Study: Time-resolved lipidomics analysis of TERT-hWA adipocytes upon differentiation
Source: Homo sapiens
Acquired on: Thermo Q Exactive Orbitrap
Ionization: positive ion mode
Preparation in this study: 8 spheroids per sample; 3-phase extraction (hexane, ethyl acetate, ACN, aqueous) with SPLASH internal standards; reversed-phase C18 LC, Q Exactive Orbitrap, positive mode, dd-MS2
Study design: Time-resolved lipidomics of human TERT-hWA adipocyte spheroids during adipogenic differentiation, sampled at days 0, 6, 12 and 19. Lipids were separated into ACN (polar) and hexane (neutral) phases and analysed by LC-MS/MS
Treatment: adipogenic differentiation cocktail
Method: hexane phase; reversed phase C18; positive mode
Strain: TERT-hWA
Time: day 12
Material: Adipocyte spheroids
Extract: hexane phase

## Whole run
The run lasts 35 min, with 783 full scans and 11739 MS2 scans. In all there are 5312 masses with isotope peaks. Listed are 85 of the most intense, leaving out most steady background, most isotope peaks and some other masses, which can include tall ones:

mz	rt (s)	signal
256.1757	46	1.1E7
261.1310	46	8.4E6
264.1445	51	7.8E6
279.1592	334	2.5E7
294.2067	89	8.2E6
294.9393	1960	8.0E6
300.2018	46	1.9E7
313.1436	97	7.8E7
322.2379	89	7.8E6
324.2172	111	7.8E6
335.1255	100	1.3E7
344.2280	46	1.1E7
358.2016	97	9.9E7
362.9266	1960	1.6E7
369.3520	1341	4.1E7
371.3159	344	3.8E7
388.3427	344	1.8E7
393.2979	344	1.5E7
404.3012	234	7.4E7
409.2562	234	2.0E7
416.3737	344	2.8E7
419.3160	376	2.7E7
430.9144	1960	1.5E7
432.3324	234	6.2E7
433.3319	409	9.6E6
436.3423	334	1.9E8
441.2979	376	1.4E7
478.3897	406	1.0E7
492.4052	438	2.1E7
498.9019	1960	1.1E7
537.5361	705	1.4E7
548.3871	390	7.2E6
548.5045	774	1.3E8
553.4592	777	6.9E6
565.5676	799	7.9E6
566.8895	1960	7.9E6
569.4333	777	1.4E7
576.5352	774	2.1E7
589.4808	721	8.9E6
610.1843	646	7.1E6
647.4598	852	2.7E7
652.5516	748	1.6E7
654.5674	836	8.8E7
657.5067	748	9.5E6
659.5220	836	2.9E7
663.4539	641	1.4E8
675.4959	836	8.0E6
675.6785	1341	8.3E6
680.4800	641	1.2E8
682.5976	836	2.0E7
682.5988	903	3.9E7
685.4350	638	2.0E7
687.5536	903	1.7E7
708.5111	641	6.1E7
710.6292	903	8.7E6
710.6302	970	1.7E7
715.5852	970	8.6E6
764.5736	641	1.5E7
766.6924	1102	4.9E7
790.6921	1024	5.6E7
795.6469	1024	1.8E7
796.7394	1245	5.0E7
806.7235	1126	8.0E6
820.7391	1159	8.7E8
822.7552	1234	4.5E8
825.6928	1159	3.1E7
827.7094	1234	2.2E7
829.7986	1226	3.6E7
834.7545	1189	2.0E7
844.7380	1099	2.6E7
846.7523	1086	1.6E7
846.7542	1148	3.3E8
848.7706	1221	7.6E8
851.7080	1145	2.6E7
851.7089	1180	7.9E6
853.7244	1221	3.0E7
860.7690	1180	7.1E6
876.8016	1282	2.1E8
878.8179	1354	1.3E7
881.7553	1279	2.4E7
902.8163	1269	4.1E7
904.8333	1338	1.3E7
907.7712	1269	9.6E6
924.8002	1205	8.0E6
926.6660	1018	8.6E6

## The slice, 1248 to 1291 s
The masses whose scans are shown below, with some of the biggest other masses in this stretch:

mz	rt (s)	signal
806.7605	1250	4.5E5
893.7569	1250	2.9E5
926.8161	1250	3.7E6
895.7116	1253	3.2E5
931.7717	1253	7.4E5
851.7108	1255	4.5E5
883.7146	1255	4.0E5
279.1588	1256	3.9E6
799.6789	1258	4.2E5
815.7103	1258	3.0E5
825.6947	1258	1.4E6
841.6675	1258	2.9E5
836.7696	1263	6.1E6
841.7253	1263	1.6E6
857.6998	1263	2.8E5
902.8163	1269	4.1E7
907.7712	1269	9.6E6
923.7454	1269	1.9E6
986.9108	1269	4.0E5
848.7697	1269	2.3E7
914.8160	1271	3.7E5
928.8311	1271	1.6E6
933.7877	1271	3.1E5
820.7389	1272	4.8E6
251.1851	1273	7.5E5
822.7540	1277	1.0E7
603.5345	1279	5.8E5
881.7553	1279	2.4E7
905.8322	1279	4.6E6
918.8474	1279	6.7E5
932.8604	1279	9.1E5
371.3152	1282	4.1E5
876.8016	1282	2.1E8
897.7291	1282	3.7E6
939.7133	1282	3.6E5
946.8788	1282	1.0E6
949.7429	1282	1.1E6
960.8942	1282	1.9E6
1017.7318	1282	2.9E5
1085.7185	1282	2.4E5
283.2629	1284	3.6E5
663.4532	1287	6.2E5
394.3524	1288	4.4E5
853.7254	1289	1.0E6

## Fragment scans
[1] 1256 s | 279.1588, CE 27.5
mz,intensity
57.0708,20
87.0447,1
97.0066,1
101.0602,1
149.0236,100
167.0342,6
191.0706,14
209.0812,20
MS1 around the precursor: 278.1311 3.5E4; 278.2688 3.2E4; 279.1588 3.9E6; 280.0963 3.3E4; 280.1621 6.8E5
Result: Likely formula C16H22O4 ([M+H]+, ion C16H23O4+). Class: Benzene and substituted derivatives.
Ranked candidates for C16H22O4 [M+H]+:
  2-O-pentan-2-yl 1-O-propyl benzene-1,2-dicarboxylate, CCCOC(=O)c1ccccc1C(=O)OC(C)CCC, p=0.06
  Dibutyl phthalate, CCCCOC(=O)c1ccccc1C(=O)OCCCC, p=0.04
  Diisobutyl phthalate, CC(C)COC(=O)c1ccccc1C(=O)OCC(C)C, p=0.03
  something else, p=0.87
Assigned peaks:
  m/z 57.0708 C4H9+
  m/z 149.0236 C8H5O3+
  m/z 167.0342 C8H7O4+
  m/z 191.0706 C11H11O3+
  m/z 209.0812 C11H13O4+

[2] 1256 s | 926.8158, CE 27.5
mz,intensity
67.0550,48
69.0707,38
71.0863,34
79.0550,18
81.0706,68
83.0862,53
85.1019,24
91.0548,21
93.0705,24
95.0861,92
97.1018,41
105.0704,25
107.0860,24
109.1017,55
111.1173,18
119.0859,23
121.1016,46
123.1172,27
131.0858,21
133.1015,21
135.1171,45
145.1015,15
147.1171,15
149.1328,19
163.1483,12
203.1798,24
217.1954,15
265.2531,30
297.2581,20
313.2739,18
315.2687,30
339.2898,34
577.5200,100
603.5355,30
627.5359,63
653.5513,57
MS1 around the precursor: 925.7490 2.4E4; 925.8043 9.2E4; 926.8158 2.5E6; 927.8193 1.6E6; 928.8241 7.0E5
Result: Level 3: TG 56:5 | C59H104O6 | [M+NH4]+.
Assigned peaks:
  m/z 67.0550 C5H7+
  m/z 69.0707 C5H9+
  m/z 71.0863 C5H11+
  m/z 79.0550 C6H7+
  m/z 81.0706 C6H9+
  m/z 83.0862 C6H11+
  m/z 85.1019 C6H13+
  m/z 91.0548 C7H7+
  m/z 93.0705 C7H9+
  m/z 95.0861 C7H11+
  m/z 97.1018 C7H13+
  m/z 105.0704 C8H9+
  m/z 107.0860 C8H11+
  m/z 109.1017 C8H13+
  m/z 111.1173 C8H15+
  m/z 119.0859 C9H11+
  m/z 121.1016 C9H13+
  m/z 123.1172 C9H15+
  m/z 131.0858 C10H11+
  m/z 133.1015 C10H13+
  m/z 135.1171 C10H15+
  m/z 145.1015 C11H13+
  m/z 147.1171 C11H15+
  m/z 149.1328 C11H17+
  m/z 163.1483 C12H19+
  m/z 203.1798 C15H23+
  m/z 217.1954 C16H25+
  m/z 265.2531 C18H33O+
  m/z 297.2581 C22H33+
  m/z 313.2739 C19H37O3+
  m/z 315.2687 C22H35O+
  m/z 339.2898 C21H39O3+
  m/z 577.5200 C37H69O4+
  m/z 603.5355 C39H71O4+
  m/z 627.5359 C41H71O4+
  m/z 653.5513 C43H73O4+

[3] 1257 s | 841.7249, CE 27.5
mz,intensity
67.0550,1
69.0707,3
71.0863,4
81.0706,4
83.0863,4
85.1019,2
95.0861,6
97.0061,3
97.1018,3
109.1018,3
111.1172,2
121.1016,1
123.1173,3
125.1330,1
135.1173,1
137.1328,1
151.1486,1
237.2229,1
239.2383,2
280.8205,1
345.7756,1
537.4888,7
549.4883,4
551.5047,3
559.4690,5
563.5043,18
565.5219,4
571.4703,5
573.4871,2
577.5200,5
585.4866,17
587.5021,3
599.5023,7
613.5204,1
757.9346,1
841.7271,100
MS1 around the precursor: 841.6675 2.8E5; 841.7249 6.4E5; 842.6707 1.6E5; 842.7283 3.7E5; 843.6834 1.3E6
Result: Likely formula C52H98O6 ([M+Na]+, ion C52H98NaO6+).
Assigned peaks:
  m/z 67.0550 C5H7+
  m/z 69.0707 C5H9+
  m/z 71.0863 C5H11+
  m/z 81.0706 C6H9+
  m/z 83.0863 C6H11+
  m/z 85.1019 C6H13+
  m/z 95.0861 C7H11+
  m/z 97.1018 C7H13+
  m/z 109.1018 C8H13+
  m/z 111.1172 C8H15+
  m/z 121.1016 C9H13+
  m/z 123.1173 C9H15+
  m/z 125.1330 C9H17+
  m/z 135.1173 C10H15+
  m/z 137.1328 C10H17+
  m/z 151.1486 C11H19+
  m/z 237.2229 C16H29O+
  m/z 239.2383 C16H31O+
  m/z 565.5219 C36H69O4+
  m/z 571.4703 C35H64NaO4+
  m/z 573.4871 C35H66NaO4+
  m/z 585.4866 C36H66NaO4+
  m/z 587.5021 C36H68NaO4+
  m/z 599.5023 C37H68NaO4+
  m/z 613.5204 C38H70NaO4+
  m/z 841.7271 C52H98NaO6+ precursor

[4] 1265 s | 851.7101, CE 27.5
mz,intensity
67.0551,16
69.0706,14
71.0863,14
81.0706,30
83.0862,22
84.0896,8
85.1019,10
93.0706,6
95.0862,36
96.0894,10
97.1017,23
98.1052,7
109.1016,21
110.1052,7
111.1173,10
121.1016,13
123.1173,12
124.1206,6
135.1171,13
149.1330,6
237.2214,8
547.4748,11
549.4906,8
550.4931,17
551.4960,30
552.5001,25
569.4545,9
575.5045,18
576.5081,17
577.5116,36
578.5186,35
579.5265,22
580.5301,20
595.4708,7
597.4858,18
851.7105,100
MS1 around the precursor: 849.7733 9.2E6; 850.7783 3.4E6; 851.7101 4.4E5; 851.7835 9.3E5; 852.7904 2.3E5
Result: Likely formula C53H96O6 ([M+Na]+, ion C53H96NaO6+). Class: Glycerolipids. The spectrum may be mixed.
Assigned peaks:
  m/z 67.0551 C5H7+
  m/z 69.0706 C5H9+
  m/z 71.0863 C5H11+
  m/z 81.0706 C6H9+
  m/z 83.0862 C6H11+
  m/z 85.1019 C6H13+
  m/z 93.0706 C7H9+
  m/z 95.0862 C7H11+
  m/z 97.1017 C7H13+
  m/z 109.1016 C8H13+
  m/z 111.1173 C8H15+
  m/z 121.1016 C9H13+
  m/z 123.1173 C9H15+
  m/z 135.1171 C10H15+
  m/z 149.1330 C11H17+
  m/z 237.2214 C16H29O+
  m/z 547.4748 C35H63O4+
  m/z 549.4906 C35H65O4+
  m/z 569.4545 C35H62NaO4+
  m/z 595.4708 C37H64NaO4+
  m/z 597.4858 C37H66NaO4+
  m/z 851.7105 C53H96NaO6+ precursor

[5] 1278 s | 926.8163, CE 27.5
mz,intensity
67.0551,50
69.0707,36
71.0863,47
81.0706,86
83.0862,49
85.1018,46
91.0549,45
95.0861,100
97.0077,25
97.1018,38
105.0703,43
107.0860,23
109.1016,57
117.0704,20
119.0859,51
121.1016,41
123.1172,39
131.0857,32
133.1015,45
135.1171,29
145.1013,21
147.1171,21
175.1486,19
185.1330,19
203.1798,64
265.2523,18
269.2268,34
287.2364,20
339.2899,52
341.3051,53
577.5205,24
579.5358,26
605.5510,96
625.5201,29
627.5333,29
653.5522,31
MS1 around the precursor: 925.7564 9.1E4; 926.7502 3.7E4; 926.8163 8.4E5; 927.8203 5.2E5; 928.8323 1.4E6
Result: Likely formula C59H104O6 ([M+NH4]+, ion C59H108NO6+).
Assigned peaks:
  m/z 67.0551 C5H7+
  m/z 69.0707 C5H9+
  m/z 71.0863 C5H11+
  m/z 81.0706 C6H9+
  m/z 83.0862 C6H11+
  m/z 85.1018 C6H13+
  m/z 91.0549 C7H7+
  m/z 95.0861 C7H11+
  m/z 97.1018 C7H13+
  m/z 105.0703 C8H9+
  m/z 107.0860 C8H11+
  m/z 109.1016 C8H13+
  m/z 117.0704 C9H9+
  m/z 119.0859 C9H11+
  m/z 121.1016 C9H13+
  m/z 123.1172 C9H15+
  m/z 131.0857 C10H11+
  m/z 133.1015 C10H13+
  m/z 135.1171 C10H15+
  m/z 145.1013 C11H13+
  m/z 147.1171 C11H15+
  m/z 175.1486 C13H19+
  m/z 185.1330 C14H17+
  m/z 203.1798 C15H23+
  m/z 269.2268 C20H29+
  m/z 339.2899 C21H39O3+
  m/z 341.3051 C21H41O3+
  m/z 577.5205 C37H69O4+
  m/z 579.5358 C37H71O4+
  m/z 605.5510 C39H73O4+
  m/z 625.5201 C41H69O4+
  m/z 653.5522 C43H73O4+

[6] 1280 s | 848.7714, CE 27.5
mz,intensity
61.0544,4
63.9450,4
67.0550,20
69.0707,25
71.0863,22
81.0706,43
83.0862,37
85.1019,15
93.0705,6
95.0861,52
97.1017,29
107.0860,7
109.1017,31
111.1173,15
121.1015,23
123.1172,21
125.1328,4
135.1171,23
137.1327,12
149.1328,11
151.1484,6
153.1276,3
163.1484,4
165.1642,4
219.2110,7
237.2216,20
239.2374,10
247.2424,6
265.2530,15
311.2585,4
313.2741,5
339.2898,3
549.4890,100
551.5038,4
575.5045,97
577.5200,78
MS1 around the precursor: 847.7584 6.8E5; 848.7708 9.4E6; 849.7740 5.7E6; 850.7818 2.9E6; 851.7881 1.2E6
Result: triacylglycerol; TG 50:2; C53H98O6; [M+NH4]+. Only the total of carbons and double bonds is known.
Assigned peaks:
  m/z 67.0550 C5H7+
  m/z 69.0707 C5H9+
  m/z 71.0863 C5H11+
  m/z 81.0706 C6H9+
  m/z 83.0862 C6H11+
  m/z 85.1019 C6H13+
  m/z 93.0705 C7H9+
  m/z 95.0861 C7H11+
  m/z 97.1017 C7H13+
  m/z 107.0860 C8H11+
  m/z 109.1017 C8H13+
  m/z 111.1173 C8H15+
  m/z 121.1015 C9H13+
  m/z 123.1172 C9H15+
  m/z 125.1328 C9H17+
  m/z 135.1171 C10H15+
  m/z 137.1327 C10H17+
  m/z 149.1328 C11H17+
  m/z 151.1484 C11H19+
  m/z 219.2110 C16H27+
  m/z 237.2216 C16H29O+
  m/z 239.2374 C16H31O+
  m/z 247.2424 C18H31+
  m/z 265.2530 C18H33O+
  m/z 313.2741 C19H37O3+
  m/z 549.4890 C35H65O4+
  m/z 575.5045 C37H67O4+
  m/z 577.5200 C37H69O4+

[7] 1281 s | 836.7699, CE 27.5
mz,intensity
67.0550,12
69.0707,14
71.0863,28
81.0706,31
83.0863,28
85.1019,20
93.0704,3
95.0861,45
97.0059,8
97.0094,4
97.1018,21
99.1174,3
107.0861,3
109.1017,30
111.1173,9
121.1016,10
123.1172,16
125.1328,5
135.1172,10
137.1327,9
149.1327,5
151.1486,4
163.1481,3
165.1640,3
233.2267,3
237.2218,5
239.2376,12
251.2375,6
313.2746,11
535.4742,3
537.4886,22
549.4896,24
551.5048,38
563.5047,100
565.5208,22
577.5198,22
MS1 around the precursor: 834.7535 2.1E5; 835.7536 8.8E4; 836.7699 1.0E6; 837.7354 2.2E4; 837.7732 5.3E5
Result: This mass peaks at the same time as that of scan 3, and the two masses fit one molecule, C52H98O6, as [M+Na]+ there and [M+NH4]+ here. Lipid: TG 49:1 (C52H98O6, [M+NH4]+).
Assigned peaks:
  m/z 67.0550 C5H7+
  m/z 69.0707 C5H9+
  m/z 71.0863 C5H11+
  m/z 81.0706 C6H9+
  m/z 83.0863 C6H11+
  m/z 85.1019 C6H13+
  m/z 95.0861 C7H11+
  m/z 97.1018 C7H13+
  m/z 109.1017 C8H13+
  m/z 111.1173 C8H15+
  m/z 121.1016 C9H13+
  m/z 123.1172 C9H15+
  m/z 125.1328 C9H17+
  m/z 135.1172 C10H15+
  m/z 137.1327 C10H17+
  m/z 149.1327 C11H17+
  m/z 151.1486 C11H19+
  m/z 237.2218 C16H29O+
  m/z 239.2376 C16H31O+
  m/z 251.2375 C17H31O+
  m/z 313.2746 C19H37O3+
  m/z 537.4886 C34H65O4+
  m/z 549.4896 C35H65O4+
  m/z 551.5048 C35H67O4+
  m/z 563.5047 C36H67O4+
  m/z 565.5208 C36H69O4+
  m/z 577.5198 C37H69O4+

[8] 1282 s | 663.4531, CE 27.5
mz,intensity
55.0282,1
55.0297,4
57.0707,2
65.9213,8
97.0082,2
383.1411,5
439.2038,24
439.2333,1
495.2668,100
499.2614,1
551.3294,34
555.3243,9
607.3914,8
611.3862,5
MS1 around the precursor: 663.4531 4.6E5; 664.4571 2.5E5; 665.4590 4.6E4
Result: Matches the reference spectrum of Tris(2,4-di-tert-butylphenyl)phosphate. Formula C42H63O4P, ion [M+H]+, structure P(=O)(Oc1ccc(C(C)(C)C)cc1C(C)(C)C)(Oc1ccc(C(C)(C)C)cc1C(C)(C)C)Oc1ccc(C(C)(C)C)cc1C(C)(C)C. Stereochemistry is not determined.
Assigned peaks:
  m/z 383.1411 C22H24O4P+
  m/z 439.2038 C26H32O4P+
  m/z 495.2668 C30H40O4P+
  m/z 551.3294 C34H48O4P+
  m/z 607.3914 C38H56O4P+

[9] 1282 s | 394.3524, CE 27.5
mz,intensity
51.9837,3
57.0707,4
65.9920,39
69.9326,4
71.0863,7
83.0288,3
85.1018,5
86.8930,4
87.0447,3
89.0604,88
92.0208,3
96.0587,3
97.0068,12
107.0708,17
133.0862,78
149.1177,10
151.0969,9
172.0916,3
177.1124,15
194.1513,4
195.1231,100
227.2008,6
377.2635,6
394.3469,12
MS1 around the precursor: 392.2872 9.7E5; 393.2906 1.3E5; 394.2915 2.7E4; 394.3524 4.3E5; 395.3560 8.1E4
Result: Likely formula C21H44O5 ([M+NH4]+, ion C21H48NO5+). Class: Organooxygen compounds.
Ranked candidates for C21H44O5 [M+NH4]+:
  2-[2-[2-(2-tridecoxyethoxy)ethoxy]ethoxy]ethanol, CCCCCCCCCCCCCOCCOCCOCCOCCO, p=0.13
  2-[2-[2-(2-tridecan-7-yloxyethoxy)ethoxy]ethoxy]ethanol, CCCCCCC(CCCCCC)OCCOCCOCCOCCO, p=0.06
  CCCCCCCCCCCC(C)OCCOCCOCCOCCO (in silico), p=0.04
  something else, p=0.77
Assigned peaks:
  m/z 71.0863 C5H11+
  m/z 85.1018 C6H13+
  m/z 107.0708 C4H11O3+
  m/z 149.1177 C7H17O3+
  m/z 151.0969 C6H15O4+
  m/z 195.1231 C8H19O5+

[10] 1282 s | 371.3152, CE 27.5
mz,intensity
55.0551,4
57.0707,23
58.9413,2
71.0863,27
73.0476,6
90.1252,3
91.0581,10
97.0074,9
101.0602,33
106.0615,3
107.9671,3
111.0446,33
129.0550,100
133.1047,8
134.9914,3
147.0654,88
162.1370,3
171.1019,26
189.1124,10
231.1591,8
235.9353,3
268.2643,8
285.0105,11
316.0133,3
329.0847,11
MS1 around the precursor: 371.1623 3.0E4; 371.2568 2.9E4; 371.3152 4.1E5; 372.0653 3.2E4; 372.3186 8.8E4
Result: Level 3: C22H42O4 | [M+H]+ | Di(2-ethylhexyl) adipate or isomer | CCCCC(CC)COC(=O)CCCCC(=O)OCC(CC)CCCC.
Assigned peaks:
  m/z 55.0551 C4H7+
  m/z 57.0707 C4H9+
  m/z 71.0863 C5H11+
  m/z 101.0602 C5H9O2+
  m/z 111.0446 C6H7O2+
  m/z 129.0550 C6H9O3+
  m/z 147.0654 C6H11O4+

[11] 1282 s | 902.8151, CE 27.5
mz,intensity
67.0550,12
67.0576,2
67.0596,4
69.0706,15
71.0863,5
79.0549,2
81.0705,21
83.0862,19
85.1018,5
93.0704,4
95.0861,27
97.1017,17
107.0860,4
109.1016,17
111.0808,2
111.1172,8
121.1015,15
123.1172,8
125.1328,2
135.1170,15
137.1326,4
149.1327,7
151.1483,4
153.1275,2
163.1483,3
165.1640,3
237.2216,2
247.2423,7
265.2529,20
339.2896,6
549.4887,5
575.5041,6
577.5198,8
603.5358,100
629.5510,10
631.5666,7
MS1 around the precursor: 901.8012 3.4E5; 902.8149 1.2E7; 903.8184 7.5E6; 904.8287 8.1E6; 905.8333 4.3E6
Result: [M+NH4]+ of TG 54:3, C57H104O6 (rule-based lipid annotation). Sum composition; the individual chains are not resolved.
Assigned peaks:
  m/z 67.0550 C5H7+
  m/z 69.0706 C5H9+
  m/z 71.0863 C5H11+
  m/z 81.0705 C6H9+
  m/z 83.0862 C6H11+
  m/z 85.1018 C6H13+
  m/z 93.0704 C7H9+
  m/z 95.0861 C7H11+
  m/z 97.1017 C7H13+
  m/z 107.0860 C8H11+
  m/z 109.1016 C8H13+
  m/z 111.1172 C8H15+
  m/z 121.1015 C9H13+
  m/z 123.1172 C9H15+
  m/z 135.1170 C10H15+
  m/z 137.1326 C10H17+
  m/z 149.1327 C11H17+
  m/z 247.2423 C18H31+
  m/z 265.2529 C18H33O+
  m/z 339.2896 C21H39O3+
  m/z 549.4887 C35H65O4+
  m/z 575.5041 C37H67O4+
  m/z 577.5198 C37H69O4+
  m/z 603.5358 C39H71O4+
  m/z 629.5510 C41H73O4+
  m/z 631.5666 C41H75O4+

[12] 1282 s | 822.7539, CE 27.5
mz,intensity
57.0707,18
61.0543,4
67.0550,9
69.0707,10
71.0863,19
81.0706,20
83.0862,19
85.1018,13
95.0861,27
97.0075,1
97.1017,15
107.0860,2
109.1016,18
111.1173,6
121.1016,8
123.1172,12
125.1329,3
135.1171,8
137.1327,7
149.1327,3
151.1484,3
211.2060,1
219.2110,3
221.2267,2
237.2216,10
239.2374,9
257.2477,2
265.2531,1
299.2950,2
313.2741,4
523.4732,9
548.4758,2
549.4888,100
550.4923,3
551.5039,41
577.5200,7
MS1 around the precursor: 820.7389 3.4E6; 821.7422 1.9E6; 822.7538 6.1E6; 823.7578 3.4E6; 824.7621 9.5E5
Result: Lipid: TG 48:1 (C51H96O6, [M+NH4]+).
Assigned peaks:
  m/z 57.0707 C4H9+
  m/z 67.0550 C5H7+
  m/z 69.0707 C5H9+
  m/z 71.0863 C5H11+
  m/z 81.0706 C6H9+
  m/z 83.0862 C6H11+
  m/z 85.1018 C6H13+
  m/z 95.0861 C7H11+
  m/z 97.1017 C7H13+
  m/z 109.1016 C8H13+
  m/z 111.1173 C8H15+
  m/z 121.1016 C9H13+
  m/z 123.1172 C9H15+
  m/z 135.1171 C10H15+
  m/z 137.1327 C10H17+
  m/z 237.2216 C16H29O+
  m/z 239.2374 C16H31O+
  m/z 523.4732 C33H63O4+
  m/z 549.4888 C35H65O4+
  m/z 551.5039 C35H67O4+
  m/z 577.5200 C37H69O4+

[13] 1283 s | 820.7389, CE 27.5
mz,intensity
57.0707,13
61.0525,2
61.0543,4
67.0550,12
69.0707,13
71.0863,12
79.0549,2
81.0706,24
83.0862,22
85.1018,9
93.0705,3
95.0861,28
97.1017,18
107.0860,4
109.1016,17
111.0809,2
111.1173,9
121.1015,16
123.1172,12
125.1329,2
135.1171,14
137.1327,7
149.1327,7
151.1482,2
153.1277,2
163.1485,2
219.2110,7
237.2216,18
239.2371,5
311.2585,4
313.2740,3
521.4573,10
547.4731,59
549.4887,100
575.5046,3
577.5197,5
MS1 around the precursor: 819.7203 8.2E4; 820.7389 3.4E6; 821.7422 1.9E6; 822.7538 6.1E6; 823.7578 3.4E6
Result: triacylglycerol; TG 48:2; C51H94O6; [M+NH4]+. Only the total of carbons and double bonds is known.
Assigned peaks:
  m/z 57.0707 C4H9+
  m/z 67.0550 C5H7+
  m/z 69.0707 C5H9+
  m/z 71.0863 C5H11+
  m/z 81.0706 C6H9+
  m/z 83.0862 C6H11+
  m/z 85.1018 C6H13+
  m/z 95.0861 C7H11+
  m/z 97.1017 C7H13+
  m/z 109.1016 C8H13+
  m/z 111.1173 C8H15+
  m/z 121.1015 C9H13+
  m/z 123.1172 C9H15+
  m/z 135.1171 C10H15+
  m/z 137.1327 C10H17+
  m/z 149.1327 C11H17+
  m/z 219.2110 C16H27+
  m/z 237.2216 C16H29O+
  m/z 239.2371 C16H31O+
  m/z 521.4573 C33H61O4+
  m/z 547.4731 C35H63O4+
  m/z 549.4887 C35H65O4+
  m/z 577.5197 C37H69O4+

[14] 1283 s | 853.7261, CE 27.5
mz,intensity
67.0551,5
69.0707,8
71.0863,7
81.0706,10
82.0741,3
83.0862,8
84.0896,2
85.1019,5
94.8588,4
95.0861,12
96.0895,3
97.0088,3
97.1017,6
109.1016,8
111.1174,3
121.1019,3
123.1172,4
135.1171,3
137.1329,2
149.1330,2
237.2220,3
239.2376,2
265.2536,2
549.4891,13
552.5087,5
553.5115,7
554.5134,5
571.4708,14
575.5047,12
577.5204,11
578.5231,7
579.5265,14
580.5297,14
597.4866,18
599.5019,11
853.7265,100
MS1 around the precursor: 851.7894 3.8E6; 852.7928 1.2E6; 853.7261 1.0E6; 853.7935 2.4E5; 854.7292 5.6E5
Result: Likely formula C53H98O6 ([M+Na]+, ion C53H98NaO6+).
Assigned peaks:
  m/z 67.0551 C5H7+
  m/z 69.0707 C5H9+
  m/z 71.0863 C5H11+
  m/z 81.0706 C6H9+
  m/z 83.0862 C6H11+
  m/z 85.1019 C6H13+
  m/z 95.0861 C7H11+
  m/z 97.1017 C7H13+
  m/z 109.1016 C8H13+
  m/z 111.1174 C8H15+
  m/z 121.1019 C9H13+
  m/z 123.1172 C9H15+
  m/z 135.1171 C10H15+
  m/z 137.1329 C10H17+
  m/z 149.1330 C11H17+
  m/z 237.2220 C16H29O+
  m/z 239.2376 C16H31O+
  m/z 265.2536 C18H33O+
  m/z 571.4708 C35H64NaO4+
  m/z 597.4866 C37H66NaO4+
  m/z 599.5019 C37H68NaO4+
  m/z 853.7265 C53H98NaO6+ precursor

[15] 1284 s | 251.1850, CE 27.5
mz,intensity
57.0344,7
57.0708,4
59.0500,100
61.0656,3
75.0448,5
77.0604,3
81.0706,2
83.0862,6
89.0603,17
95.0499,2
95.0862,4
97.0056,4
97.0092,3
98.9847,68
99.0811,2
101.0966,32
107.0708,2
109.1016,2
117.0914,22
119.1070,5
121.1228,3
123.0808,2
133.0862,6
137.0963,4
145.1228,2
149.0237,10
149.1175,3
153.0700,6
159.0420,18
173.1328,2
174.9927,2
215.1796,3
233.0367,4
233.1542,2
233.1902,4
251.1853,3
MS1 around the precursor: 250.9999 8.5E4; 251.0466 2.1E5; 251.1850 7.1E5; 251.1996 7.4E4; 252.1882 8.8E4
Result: Likely formula C12H26O5 ([M+H]+, ion C12H27O5+).
Ranked candidates for C12H26O5 [M+H]+:
  Tetrapropylene glycol, CC(O)COC(C)COC(C)COC(C)CO, p=0.31
  1-[2-[2-(2-hydroxypropoxy)propoxy]propoxy]propan-2-ol, CC(O)COCC(C)OCC(C)OCC(C)O, p=0.06
  3-[3-[3-(3-hydroxypropoxy)propoxy]propoxy]propan-1-ol, OCCCOCCCOCCCOCCCO, p=0.05
  CC(O)COC(C)COCC(C)OCC(C)O, p=0.03
  something else, p=0.55
Assigned peaks:
  m/z 57.0344 C3H5O+
  m/z 59.0500 C3H7O+
  m/z 75.0448 C3H7O2+
  m/z 83.0862 C6H11+
  m/z 89.0603 C4H9O2+
  m/z 101.0966 C6H13O+
  m/z 117.0914 C6H13O2+
  m/z 119.1070 C6H15O2+
  m/z 133.0862 C6H13O3+
  m/z 251.1853 C12H27O5+ precursor

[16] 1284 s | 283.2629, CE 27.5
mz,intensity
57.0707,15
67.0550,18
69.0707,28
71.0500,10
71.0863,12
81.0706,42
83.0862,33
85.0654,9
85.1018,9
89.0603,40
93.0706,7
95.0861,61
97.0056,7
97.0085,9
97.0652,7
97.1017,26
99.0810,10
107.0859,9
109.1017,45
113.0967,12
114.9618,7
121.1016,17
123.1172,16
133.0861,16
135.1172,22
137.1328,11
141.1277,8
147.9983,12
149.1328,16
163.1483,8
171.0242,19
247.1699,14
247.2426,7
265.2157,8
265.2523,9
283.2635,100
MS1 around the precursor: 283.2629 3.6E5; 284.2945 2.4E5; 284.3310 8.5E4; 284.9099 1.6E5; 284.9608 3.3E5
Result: Likely formula C18H34O2 ([M+H]+, ion C18H35O2+).
Assigned peaks:
  m/z 57.0707 C4H9+
  m/z 67.0550 C5H7+
  m/z 69.0707 C5H9+
  m/z 71.0500 C4H7O+
  m/z 71.0863 C5H11+
  m/z 81.0706 C6H9+
  m/z 83.0862 C6H11+
  m/z 85.0654 C5H9O+
  m/z 85.1018 C6H13+
  m/z 93.0706 C7H9+
  m/z 95.0861 C7H11+
  m/z 97.0652 C6H9O+
  m/z 97.1017 C7H13+
  m/z 99.0810 C6H11O+
  m/z 107.0859 C8H11+
  m/z 109.1017 C8H13+
  m/z 113.0967 C7H13O+
  m/z 121.1016 C9H13+
  m/z 123.1172 C9H15+
  m/z 135.1172 C10H15+
  m/z 137.1328 C10H17+
  m/z 141.1277 C9H17O+
  m/z 149.1328 C11H17+
  m/z 247.2426 C18H31+
  m/z 283.2635 C18H35O2+ precursor

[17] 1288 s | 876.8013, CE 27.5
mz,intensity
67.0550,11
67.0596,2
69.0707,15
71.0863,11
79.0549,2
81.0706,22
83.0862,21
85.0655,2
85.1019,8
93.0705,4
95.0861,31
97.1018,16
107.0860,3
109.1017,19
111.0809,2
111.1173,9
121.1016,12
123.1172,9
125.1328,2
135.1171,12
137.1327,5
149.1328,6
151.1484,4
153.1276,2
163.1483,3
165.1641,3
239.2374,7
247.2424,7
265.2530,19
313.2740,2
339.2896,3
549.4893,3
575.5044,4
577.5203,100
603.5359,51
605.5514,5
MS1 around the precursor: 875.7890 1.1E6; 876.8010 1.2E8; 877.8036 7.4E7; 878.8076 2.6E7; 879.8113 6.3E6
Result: [M+NH4]+ of TG 52:2, C55H102O6 (rule-based lipid annotation).
Assigned peaks:
  m/z 67.0550 C5H7+
  m/z 69.0707 C5H9+
  m/z 71.0863 C5H11+
  m/z 81.0706 C6H9+
  m/z 83.0862 C6H11+
  m/z 85.1019 C6H13+
  m/z 95.0861 C7H11+
  m/z 97.1018 C7H13+
  m/z 109.1017 C8H13+
  m/z 111.1173 C8H15+
  m/z 121.1016 C9H13+
  m/z 123.1172 C9H15+
  m/z 135.1171 C10H15+
  m/z 137.1327 C10H17+
  m/z 149.1328 C11H17+
  m/z 151.1484 C11H19+
  m/z 239.2374 C16H31O+
  m/z 247.2424 C18H31+
  m/z 265.2530 C18H33O+
  m/z 577.5203 C37H69O4+
  m/z 603.5359 C39H71O4+
  m/z 605.5514 C39H73O4+

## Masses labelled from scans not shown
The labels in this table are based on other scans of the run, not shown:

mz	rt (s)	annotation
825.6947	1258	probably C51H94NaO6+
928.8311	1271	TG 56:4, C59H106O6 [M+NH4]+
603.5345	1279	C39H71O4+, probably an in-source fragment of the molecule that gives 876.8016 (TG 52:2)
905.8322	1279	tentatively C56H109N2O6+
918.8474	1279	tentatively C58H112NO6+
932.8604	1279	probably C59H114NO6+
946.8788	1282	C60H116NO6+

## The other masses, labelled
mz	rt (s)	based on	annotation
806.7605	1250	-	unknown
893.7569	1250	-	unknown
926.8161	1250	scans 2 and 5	TG 56:5, C59H104O6 [M+NH4]+
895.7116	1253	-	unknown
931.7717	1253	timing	probably [M+Na]+ of the molecule that gives 926.8161 (TG 56:5)
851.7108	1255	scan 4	probably C53H96O6 [M+Na]+ (the spectrum may be mixed)
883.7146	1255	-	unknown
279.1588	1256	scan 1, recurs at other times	probably C16H22O4 [M+H]+ (perhaps background, or a peak's tail)
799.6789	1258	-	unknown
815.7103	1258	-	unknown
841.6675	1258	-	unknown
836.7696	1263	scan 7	TG 49:1, C52H98O6 [M+NH4]+
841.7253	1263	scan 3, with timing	probably [M+Na]+ of the molecule that gives 836.7696 (TG 49:1)
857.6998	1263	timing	probably [M+K]+ of the molecule that gives 836.7696 (TG 49:1)
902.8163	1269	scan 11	TG 54:3, C57H104O6 [M+NH4]+
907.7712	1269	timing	probably [M+Na]+ of the molecule that gives 902.8163 (TG 54:3)
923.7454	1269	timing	probably [M+K]+ of the molecule that gives 902.8163 (TG 54:3)
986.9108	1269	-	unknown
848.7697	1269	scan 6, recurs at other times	TG 50:2, C53H98O6 [M+NH4]+ (perhaps background, or a peak's tail)
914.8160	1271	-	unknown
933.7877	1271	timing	probably [M+Na]+ of the molecule that gives 928.8311 (TG 56:4)
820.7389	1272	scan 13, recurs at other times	TG 48:2, C51H94O6 [M+NH4]+ (perhaps background, or a peak's tail)
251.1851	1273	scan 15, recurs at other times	probably C12H26O5 [M+H]+ (perhaps background, or a peak's tail)
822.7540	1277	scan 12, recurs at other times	TG 48:1, C51H96O6 [M+NH4]+ (perhaps background, or a peak's tail)
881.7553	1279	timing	probably [M+Na]+ of the molecule that gives 876.8016 (TG 52:2)
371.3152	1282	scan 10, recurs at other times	tentatively Di(2-ethylhexyl) adipate or an isomer, C22H42O4 [M+H]+, usually a lab contaminant (perhaps background, or a peak's tail)
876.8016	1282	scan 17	TG 52:2, C55H102O6 [M+NH4]+
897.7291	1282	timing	probably [M+K]+ of the molecule that gives 876.8016 (TG 52:2)
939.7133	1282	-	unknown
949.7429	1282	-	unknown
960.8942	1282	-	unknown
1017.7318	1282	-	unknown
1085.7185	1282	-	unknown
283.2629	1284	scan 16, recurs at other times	probably C18H34O2 [M+H]+ (perhaps background, or a peak's tail)
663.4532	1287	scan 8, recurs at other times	putatively Tris(2,4-di-tert-butylphenyl)phosphate, C42H63O4P [M+H]+, usually a lab contaminant (perhaps background, or a peak's tail)
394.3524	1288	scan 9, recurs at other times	probably C21H44O5 [M+NH4]+ (perhaps background, or a peak's tail)
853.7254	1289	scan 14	probably C53H98O6 [M+Na]+

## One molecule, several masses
- At 1250 s, 2 masses probably come from one molecule, TG 56:5 (C59H104O6): 926.8161 [M+NH4]+ and 931.7717 [M+Na]+.
- At 1263 s, 3 masses probably come from one molecule, TG 49:1 (C52H98O6): 836.7696 [M+NH4]+, 841.7253 [M+Na]+ and 857.6998 [M+K]+.
- At 1269 s, 3 masses probably come from one molecule, TG 54:3 (C57H104O6): 902.8163 [M+NH4]+, 907.7712 [M+Na]+ and 923.7454 [M+K]+.
- At 1271 s, 2 masses probably come from one molecule, TG 56:4 (C59H106O6): 928.8311 [M+NH4]+ and 933.7877 [M+Na]+.
- At 1282 s, 4 masses probably come from one molecule, TG 52:2 (C55H102O6): 876.8016 [M+NH4]+, 881.7553 [M+Na]+, 897.7291 [M+K]+ and 603.5345 fragment.